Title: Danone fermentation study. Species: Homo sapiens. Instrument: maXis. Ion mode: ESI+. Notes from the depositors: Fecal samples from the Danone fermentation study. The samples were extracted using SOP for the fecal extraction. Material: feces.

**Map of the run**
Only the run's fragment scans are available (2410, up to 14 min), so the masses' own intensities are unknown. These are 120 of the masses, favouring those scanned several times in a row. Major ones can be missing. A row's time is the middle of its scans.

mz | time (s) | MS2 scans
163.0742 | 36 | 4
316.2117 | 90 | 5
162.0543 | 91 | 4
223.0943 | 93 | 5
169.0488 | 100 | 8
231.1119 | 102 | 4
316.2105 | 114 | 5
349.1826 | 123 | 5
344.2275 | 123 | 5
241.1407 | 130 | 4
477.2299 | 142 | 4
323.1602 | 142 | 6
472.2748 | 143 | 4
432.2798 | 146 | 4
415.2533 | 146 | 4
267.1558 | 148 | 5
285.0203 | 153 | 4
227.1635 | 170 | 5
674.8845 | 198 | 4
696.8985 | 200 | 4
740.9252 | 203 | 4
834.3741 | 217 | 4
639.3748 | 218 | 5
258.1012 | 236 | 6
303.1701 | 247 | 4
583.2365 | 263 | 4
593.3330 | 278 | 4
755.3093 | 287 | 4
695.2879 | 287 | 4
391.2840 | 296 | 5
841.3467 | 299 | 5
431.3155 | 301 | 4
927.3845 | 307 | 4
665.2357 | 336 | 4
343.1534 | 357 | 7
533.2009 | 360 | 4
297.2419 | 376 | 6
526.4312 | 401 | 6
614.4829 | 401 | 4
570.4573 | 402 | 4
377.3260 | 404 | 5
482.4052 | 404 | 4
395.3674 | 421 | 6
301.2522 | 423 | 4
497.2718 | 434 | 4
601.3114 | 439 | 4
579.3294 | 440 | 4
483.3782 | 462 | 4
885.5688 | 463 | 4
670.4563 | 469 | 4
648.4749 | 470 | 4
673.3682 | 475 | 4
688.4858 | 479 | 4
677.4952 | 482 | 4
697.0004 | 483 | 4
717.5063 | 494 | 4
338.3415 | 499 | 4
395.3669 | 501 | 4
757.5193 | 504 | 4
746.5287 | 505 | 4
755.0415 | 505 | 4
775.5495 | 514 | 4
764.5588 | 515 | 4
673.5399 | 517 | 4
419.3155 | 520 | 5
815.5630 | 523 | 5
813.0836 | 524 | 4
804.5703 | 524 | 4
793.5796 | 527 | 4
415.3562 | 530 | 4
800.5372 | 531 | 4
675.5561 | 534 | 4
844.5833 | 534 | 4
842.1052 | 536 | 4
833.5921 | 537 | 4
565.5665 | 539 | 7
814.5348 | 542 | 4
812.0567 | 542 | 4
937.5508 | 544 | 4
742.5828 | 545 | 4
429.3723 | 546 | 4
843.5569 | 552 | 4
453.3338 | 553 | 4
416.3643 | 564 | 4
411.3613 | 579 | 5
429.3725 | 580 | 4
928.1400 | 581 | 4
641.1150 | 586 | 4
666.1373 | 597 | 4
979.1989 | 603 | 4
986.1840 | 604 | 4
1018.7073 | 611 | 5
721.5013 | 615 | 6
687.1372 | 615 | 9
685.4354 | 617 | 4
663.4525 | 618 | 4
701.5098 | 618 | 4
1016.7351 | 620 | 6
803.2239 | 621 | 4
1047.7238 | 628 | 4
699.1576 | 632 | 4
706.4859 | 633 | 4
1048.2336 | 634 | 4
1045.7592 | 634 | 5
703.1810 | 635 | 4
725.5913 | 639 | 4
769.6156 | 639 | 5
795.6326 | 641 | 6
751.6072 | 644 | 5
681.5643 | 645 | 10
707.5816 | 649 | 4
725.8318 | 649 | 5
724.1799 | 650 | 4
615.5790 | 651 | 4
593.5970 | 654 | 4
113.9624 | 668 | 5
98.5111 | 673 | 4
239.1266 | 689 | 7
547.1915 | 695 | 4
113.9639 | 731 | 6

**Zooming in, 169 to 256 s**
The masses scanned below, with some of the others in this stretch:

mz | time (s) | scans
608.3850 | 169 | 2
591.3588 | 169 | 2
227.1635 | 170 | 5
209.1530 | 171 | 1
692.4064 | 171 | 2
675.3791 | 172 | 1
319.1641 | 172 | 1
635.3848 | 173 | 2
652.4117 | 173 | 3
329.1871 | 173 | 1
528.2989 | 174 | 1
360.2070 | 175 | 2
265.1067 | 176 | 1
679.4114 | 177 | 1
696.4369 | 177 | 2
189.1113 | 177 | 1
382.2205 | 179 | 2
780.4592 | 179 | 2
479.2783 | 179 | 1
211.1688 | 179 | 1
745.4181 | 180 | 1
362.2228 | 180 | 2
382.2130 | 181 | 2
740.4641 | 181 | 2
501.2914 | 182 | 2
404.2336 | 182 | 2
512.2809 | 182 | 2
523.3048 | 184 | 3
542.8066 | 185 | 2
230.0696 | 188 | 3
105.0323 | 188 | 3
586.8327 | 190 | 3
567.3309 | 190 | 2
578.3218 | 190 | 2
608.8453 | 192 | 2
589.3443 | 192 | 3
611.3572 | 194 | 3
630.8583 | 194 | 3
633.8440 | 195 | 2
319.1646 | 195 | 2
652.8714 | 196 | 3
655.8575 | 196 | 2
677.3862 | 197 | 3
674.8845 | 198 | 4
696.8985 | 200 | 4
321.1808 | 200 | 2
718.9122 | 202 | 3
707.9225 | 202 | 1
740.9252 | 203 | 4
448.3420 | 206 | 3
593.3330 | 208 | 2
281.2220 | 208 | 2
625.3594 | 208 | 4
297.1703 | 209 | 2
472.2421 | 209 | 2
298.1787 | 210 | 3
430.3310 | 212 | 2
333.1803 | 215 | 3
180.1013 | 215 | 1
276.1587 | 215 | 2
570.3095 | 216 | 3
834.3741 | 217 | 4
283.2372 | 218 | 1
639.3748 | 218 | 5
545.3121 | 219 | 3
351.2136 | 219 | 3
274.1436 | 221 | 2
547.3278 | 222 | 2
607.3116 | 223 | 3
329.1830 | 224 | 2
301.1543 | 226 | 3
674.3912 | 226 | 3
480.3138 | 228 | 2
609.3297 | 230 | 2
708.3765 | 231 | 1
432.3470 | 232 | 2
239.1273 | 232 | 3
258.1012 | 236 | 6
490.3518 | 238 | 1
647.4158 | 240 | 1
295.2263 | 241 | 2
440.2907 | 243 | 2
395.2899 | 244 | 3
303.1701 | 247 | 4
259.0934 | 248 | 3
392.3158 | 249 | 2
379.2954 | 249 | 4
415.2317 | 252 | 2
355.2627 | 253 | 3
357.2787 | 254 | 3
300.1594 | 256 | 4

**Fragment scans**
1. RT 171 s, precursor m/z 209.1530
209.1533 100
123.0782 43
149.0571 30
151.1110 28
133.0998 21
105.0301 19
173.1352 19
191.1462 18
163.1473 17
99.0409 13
The ion is C13H21O2+.

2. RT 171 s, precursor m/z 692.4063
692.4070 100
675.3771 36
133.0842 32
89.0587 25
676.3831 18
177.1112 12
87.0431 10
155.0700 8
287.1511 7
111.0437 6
The ion is C30H62NO16+. (p = 0.95).
Peaks:
m/z 87.0431 C4H7O2+
m/z 89.0587 C4H9O2+
m/z 111.0437 C6H7O2+
m/z 155.0700 C8H11O3+
m/z 177.1112 C8H17O4+
m/z 287.1511 C17H21NO3+•
m/z 675.3771 C30H59O16+
m/z 692.4070 C30H62NO16+ precursor

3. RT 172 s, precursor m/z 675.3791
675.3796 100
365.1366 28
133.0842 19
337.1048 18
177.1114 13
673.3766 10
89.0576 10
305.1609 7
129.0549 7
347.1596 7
The ion is C30H59O16+. Another ion of the same compound would help confirm this.

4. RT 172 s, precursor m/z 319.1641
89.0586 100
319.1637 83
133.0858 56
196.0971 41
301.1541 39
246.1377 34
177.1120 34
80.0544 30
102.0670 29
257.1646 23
Ion formula probably C17H23N2O4+. (p = 0.65).
Peaks:
m/z 196.0971 C10H14NO3+
m/z 257.1646 C16H21N2O+
m/z 301.1541 C17H21N2O3+
m/z 319.1637 C17H23N2O4+ precursor

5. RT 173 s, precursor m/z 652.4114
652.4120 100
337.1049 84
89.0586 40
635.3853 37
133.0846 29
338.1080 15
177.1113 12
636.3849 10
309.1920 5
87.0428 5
The ion is C28H62NO15+.

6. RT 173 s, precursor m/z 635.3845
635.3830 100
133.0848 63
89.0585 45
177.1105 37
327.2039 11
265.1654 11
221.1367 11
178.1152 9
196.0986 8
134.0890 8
Ion formula probably C28H59O15+. This scan alone may not settle the call.

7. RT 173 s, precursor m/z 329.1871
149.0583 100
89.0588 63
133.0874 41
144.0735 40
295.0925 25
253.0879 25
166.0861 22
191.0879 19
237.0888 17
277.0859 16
Small ions: 89.0588 C4H9O2+. Formula: undetermined. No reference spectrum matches.

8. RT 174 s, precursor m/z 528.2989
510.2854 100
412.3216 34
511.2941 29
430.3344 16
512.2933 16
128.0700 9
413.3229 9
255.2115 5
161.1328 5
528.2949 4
Likely formula C27H45NO7S ([M+H]+, ion C27H46NO7S+). (p = 0.92). Likely class: Steroids and steroid derivatives.
Peaks:
m/z 128.0700 C6H10NO2+
m/z 161.1328 C12H17+
m/z 255.2115 C19H27+
m/z 412.3216 C24H46NO2S+
m/z 510.2854 C27H44NO6S+
m/z 511.2941 C27H45NO6S+•
m/z 528.2949 C27H46NO7S+ precursor

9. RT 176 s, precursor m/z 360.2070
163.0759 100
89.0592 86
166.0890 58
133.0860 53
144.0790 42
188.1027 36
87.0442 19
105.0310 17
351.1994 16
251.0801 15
Small ions: 133.0860 C6H13O3+, 89.0592 C4H9O2+, 87.0442 C4H7O2+. Formula: undetermined. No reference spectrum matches.

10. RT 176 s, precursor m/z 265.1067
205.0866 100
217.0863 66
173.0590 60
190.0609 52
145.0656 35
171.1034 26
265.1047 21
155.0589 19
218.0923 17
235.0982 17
The ion is C14H17O5+. This scan alone may not settle the call. (p = 0.95).
Peaks:
m/z 145.0656 C10H9O+
m/z 173.0590 C11H9O2+
m/z 205.0866 C12H13O3+
m/z 217.0863 C13H13O3+
m/z 265.1047 C14H17O5+ precursor

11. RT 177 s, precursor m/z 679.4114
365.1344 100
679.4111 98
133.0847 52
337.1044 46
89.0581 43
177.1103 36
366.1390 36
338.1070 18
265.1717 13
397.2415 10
The ion is C30H63O16+. This scan alone may not settle the call.

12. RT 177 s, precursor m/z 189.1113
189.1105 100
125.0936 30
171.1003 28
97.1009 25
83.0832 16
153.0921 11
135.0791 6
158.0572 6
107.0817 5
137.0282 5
The ion is C9H17O4+. This scan alone may not settle the call.

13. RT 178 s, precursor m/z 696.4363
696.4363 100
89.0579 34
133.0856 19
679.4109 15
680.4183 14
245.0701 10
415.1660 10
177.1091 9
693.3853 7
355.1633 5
Ion formula probably C30H66NO16+. This scan alone may not settle the call.

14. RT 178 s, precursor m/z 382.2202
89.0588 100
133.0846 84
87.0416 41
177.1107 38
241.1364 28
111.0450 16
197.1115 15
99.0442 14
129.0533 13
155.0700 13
Ion formula probably C20H32NO6+. This scan alone may not settle the call.

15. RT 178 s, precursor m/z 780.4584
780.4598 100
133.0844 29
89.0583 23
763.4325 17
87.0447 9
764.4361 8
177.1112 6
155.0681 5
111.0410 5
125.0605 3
Precursor loses NH3 to 763.4325. Small ions: 87.0447 C4H7O2+. Formula: undetermined. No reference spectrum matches.

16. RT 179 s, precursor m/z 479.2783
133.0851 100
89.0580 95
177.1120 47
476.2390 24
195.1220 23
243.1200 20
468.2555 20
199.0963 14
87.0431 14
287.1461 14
Ion formula probably C30H39O5+. This scan alone may not settle the call.

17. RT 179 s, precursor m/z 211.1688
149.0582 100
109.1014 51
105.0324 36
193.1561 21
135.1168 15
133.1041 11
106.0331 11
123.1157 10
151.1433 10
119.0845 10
The ion is C13H23O2+.

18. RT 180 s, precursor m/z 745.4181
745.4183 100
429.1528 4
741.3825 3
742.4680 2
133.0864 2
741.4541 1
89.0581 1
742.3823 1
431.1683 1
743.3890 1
Ion formula probably C32H66NaO17+. Another ion of the same compound would help confirm this.

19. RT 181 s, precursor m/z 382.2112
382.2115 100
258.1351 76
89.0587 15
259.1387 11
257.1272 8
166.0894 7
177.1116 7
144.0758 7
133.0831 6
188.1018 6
Likely formula C22H27N3O3 ([M+H]+, ion C22H28N3O3+). This scan alone may not settle the call. (p = 0.70).
Peaks:
m/z 144.0758 C5H10N3O2+
m/z 188.1018 C7H14N3O3+
m/z 257.1272 C15H17N2O2+
m/z 258.1351 C15H18N2O2+•
m/z 382.2115 C22H28N3O3+ precursor

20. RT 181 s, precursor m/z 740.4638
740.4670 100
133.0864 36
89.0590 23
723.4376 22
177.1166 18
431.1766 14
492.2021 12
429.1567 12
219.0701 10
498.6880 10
Ion formula probably C32H70NO17+.

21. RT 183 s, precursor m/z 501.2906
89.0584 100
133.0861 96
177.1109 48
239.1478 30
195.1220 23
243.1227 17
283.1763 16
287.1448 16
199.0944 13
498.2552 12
Ion formula probably C22H45O12+. This scan alone may not settle the call. (p = 0.73).
Peaks:
m/z 133.0861 C6H13O3+
m/z 177.1109 C8H17O4+
m/z 195.1220 C8H19O5+
m/z 239.1478 C10H23O6+
m/z 243.1227 C12H19O5+
m/z 283.1763 C12H27O7+

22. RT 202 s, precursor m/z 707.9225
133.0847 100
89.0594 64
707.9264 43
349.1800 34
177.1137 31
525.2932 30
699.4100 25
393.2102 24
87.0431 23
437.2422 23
Small ions: 89.0594 C4H9O2+. Formula: undetermined. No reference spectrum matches.

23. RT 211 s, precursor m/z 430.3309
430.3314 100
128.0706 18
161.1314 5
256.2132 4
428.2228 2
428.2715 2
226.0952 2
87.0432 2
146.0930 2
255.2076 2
The ion is C27H44NO3+. (p = 0.98).
Peaks:
m/z 87.0432 C4H7O2+
m/z 128.0706 C6H10NO2+
m/z 161.1314 C12H17+
m/z 430.3314 C27H44NO3+ precursor

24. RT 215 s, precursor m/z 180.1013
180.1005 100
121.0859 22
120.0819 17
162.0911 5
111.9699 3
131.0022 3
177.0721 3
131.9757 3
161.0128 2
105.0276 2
Ion formula probably C10H14NO2+. This scan alone may not settle the call.

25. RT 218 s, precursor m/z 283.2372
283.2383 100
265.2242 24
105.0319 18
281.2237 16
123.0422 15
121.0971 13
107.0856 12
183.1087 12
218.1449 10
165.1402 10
Ion formula probably C16H31N2O2+. This scan alone may not settle the call.

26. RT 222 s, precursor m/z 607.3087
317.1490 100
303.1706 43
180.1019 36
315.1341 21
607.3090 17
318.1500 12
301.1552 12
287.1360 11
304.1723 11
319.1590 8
Likely formula C33H42N4O7 ([M+H]+, ion C33H43N4O7+). (p = 0.94). Likely class: Tetrapyrroles and derivatives.
Peaks:
m/z 180.1019 C10H14NO2+
m/z 301.1552 C17H21N2O3+
m/z 303.1706 C17H23N2O3+
m/z 315.1341 C17H19N2O4+
m/z 317.1490 C17H21N2O4+
m/z 607.3090 C33H43N4O7+ precursor
Structure candidates for C33H42N4O7 [M+H]+, most likely first:
8% C=CC1=C(C)C(Cc2[nH]c(Cc3[nH]c(C=C4NC(=O)C(C)C4CC)c(C)c3CCC(=O)O)c(CC(O)C(=O)O)c2C)NC1=O
4% C=CC1=C(C)C(Cc2[nH]c(Cc3[nH]c(C=C4NC(=O)C(C)C4CCO)c(C)c3CCC(=O)O)c(CCC(=O)O)c2C)NC1=O
4% C=CC1=C(C)C(Cc2[nH]c(Cc3[nH]c(C=C4NC(=O)C(C)C4C(C)O)c(C)c3CCC(=O)O)c(CCC(=O)O)c2C)NC1=O
3% CC=C1C(=O)NC(Cc2[nH]c(Cc3[nH]c(C=C4NC(=O)C(C)C4CC)c(C)c3CCC(=O)O)c(CCC(=O)O)c2C)C1=CO
81% not listed

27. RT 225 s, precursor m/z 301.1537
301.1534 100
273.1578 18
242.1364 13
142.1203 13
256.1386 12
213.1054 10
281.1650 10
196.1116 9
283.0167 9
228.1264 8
Ion formula probably C17H21N2O3+. This scan alone may not settle the call.

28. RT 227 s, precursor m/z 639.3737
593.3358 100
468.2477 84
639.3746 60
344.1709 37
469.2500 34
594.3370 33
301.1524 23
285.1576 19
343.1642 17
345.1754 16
Likely formula C35H50N4O7 ([M+H]+, ion C35H51N4O7+). (p = 0.90). Likely class: Tetrapyrroles and derivatives.
Peaks:
m/z 285.1576 C14H23NO5+•
m/z 301.1524 C14H23NO6+•
m/z 343.1642 C19H23N2O4+
m/z 344.1709 C16H26NO7+
m/z 468.2477 C26H34N3O5+
m/z 593.3358 C33H45N4O6+
m/z 639.3746 C35H51N4O7+ precursor

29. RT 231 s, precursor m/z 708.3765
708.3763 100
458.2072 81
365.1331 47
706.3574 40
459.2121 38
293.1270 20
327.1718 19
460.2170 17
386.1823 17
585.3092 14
Formula: undetermined. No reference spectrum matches.

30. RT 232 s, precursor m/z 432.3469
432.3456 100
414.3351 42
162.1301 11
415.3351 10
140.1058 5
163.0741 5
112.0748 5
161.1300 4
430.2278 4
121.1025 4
The ion is C27H46NO3+. (p = 0.92).
Peaks:
m/z 112.0748 C6H10NO+
m/z 140.1058 C8H14NO+
m/z 414.3351 C27H44NO2+
m/z 432.3456 C27H46NO3+ precursor

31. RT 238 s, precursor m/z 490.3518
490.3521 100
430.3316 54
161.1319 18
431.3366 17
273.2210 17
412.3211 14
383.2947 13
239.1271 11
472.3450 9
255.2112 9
Likely formula C29H47NO5 ([M+H]+, ion C29H48NO5+). (p = 0.90). Likely class: Steroids and steroid derivatives.
Peaks:
m/z 161.1319 C12H17+
m/z 239.1271 C13H19O4+
m/z 255.2112 C19H27+
m/z 273.2210 C19H29O+
m/z 383.2947 C26H39O2+
m/z 412.3211 C27H42NO2+
m/z 430.3316 C27H44NO3+
m/z 490.3521 C29H48NO5+ precursor
Structure candidates for C29H47NO5 [M+H]+, most likely first:
15% CC(=O)OC1CC(CO)CNC12OC1CC3C4CCC5CC(O)CCC5(C)C4CCC3(C)C1C2C (in silico)
3% CC(=O)OC1CCC2(C)C(CCC3C2CCC2(C)C3CC3OC4(NCC(CO)CC4O)C(C)C32)C1 (in silico)
82% not listed

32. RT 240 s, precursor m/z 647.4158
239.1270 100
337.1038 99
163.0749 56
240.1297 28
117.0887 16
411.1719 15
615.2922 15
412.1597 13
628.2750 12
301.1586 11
Formula: undetermined. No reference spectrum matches.

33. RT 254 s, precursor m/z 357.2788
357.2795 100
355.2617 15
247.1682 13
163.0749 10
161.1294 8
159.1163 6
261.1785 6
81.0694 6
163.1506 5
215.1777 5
The ion is C24H37O2+.

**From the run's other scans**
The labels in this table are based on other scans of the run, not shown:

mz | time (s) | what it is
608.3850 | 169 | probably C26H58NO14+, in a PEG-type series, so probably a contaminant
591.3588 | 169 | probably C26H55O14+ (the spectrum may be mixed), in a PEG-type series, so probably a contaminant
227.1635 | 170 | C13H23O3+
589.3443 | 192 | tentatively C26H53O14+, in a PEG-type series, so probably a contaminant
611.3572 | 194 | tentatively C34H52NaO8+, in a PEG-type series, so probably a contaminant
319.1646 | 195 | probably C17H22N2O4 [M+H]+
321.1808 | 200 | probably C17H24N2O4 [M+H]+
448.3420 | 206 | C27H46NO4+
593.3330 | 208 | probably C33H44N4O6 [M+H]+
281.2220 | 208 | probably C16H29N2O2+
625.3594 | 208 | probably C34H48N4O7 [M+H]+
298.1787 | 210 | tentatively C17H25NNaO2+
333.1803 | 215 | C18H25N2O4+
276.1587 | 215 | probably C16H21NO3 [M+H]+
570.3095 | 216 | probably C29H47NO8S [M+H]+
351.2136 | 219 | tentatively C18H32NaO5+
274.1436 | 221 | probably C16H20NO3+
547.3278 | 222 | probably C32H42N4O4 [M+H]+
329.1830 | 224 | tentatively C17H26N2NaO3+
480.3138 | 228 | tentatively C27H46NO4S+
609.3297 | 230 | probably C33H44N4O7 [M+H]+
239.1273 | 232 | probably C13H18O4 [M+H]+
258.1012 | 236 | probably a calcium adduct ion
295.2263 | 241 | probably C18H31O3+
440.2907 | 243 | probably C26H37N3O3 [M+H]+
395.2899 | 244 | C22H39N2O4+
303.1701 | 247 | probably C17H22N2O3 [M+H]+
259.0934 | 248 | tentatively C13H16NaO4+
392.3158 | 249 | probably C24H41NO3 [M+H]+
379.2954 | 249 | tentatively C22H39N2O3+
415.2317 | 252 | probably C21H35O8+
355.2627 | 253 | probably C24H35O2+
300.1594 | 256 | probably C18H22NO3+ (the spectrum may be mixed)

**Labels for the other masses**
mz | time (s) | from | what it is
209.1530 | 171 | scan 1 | probably C13H21O2+
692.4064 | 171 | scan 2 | C30H62NO16+, in a PEG-type series, so probably a contaminant
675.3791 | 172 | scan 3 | probably C30H59O16+, in a PEG-type series, so probably a contaminant
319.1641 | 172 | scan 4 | tentatively C17H23N2O4+
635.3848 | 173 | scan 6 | tentatively C28H59O15+, in a PEG-type series, so probably a contaminant
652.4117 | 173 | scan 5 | probably C28H62NO15+, in a PEG-type series, so probably a contaminant
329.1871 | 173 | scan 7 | no label
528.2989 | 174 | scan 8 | probably C27H45NO7S [M+H]+
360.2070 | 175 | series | likely a PEG-type polymer or detergent, in a series with steps of C2H4O
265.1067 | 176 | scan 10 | probably C14H17O5+
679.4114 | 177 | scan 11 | probably C30H63O16+, in a PEG-type series, so probably a contaminant
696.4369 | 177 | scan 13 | tentatively C30H66NO16+, in a PEG-type series, so probably a contaminant
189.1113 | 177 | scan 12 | probably C9H17O4+
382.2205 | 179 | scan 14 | tentatively C20H32NO6+, in a PEG-type series, so probably a contaminant
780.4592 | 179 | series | likely a PEG-type polymer or detergent, in a series with steps of C2H4O
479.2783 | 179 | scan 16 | tentatively C30H39O5+
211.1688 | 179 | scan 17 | probably C13H23O2+
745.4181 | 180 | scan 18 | tentatively C32H66NaO17+
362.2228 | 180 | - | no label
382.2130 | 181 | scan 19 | probably C22H27N3O3 [M+H]+
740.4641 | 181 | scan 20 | tentatively C32H70NO17+, in a PEG-type series, so probably a contaminant
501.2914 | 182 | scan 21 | tentatively C22H45O12+
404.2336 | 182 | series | likely a PEG-type polymer or detergent, in a series with steps of C2H4O
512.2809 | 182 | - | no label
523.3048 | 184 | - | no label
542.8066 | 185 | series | likely a PEG-type polymer or detergent, in a series with steps of C2H4O
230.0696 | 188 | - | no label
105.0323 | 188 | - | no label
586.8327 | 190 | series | likely a PEG-type polymer or detergent, in a series with steps of C2H4O
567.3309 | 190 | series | likely a PEG-type polymer or detergent, in a series with steps of C2H4O
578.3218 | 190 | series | likely a PEG-type polymer or detergent, in a series with steps of C2H4O
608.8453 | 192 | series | likely a PEG-type polymer or detergent, in a series with steps of C2H4O
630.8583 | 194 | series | likely a PEG-type polymer or detergent, in a series with steps of C2H4O
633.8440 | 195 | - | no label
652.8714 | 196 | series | likely a PEG-type polymer or detergent, in a series with steps of C2H4O
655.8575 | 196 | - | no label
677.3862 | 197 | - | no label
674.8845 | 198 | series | likely a PEG-type polymer or detergent, in a series with steps of C2H4O
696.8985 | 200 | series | likely a PEG-type polymer or detergent, in a series with steps of C2H4O
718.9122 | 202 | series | likely a PEG-type polymer or detergent, in a series with steps of C2H4O
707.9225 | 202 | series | likely a PEG-type polymer or detergent, in a series with steps of C2H4O
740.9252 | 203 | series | likely a PEG-type polymer or detergent, in a series with steps of C2H4O
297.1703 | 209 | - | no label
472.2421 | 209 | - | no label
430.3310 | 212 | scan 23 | C27H44NO3+
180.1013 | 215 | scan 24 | tentatively C10H14NO2+
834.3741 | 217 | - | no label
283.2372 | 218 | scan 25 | tentatively C16H31N2O2+
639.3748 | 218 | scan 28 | probably C35H50N4O7 [M+H]+
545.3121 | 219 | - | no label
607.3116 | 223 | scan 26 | probably C33H42N4O7 [M+H]+
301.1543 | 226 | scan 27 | tentatively C17H21N2O3+
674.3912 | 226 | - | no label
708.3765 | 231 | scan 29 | no label
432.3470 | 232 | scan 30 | C27H46NO3+
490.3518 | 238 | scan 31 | probably C29H47NO5 [M+H]+
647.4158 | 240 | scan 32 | no label
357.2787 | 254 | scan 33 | probably C24H37O2+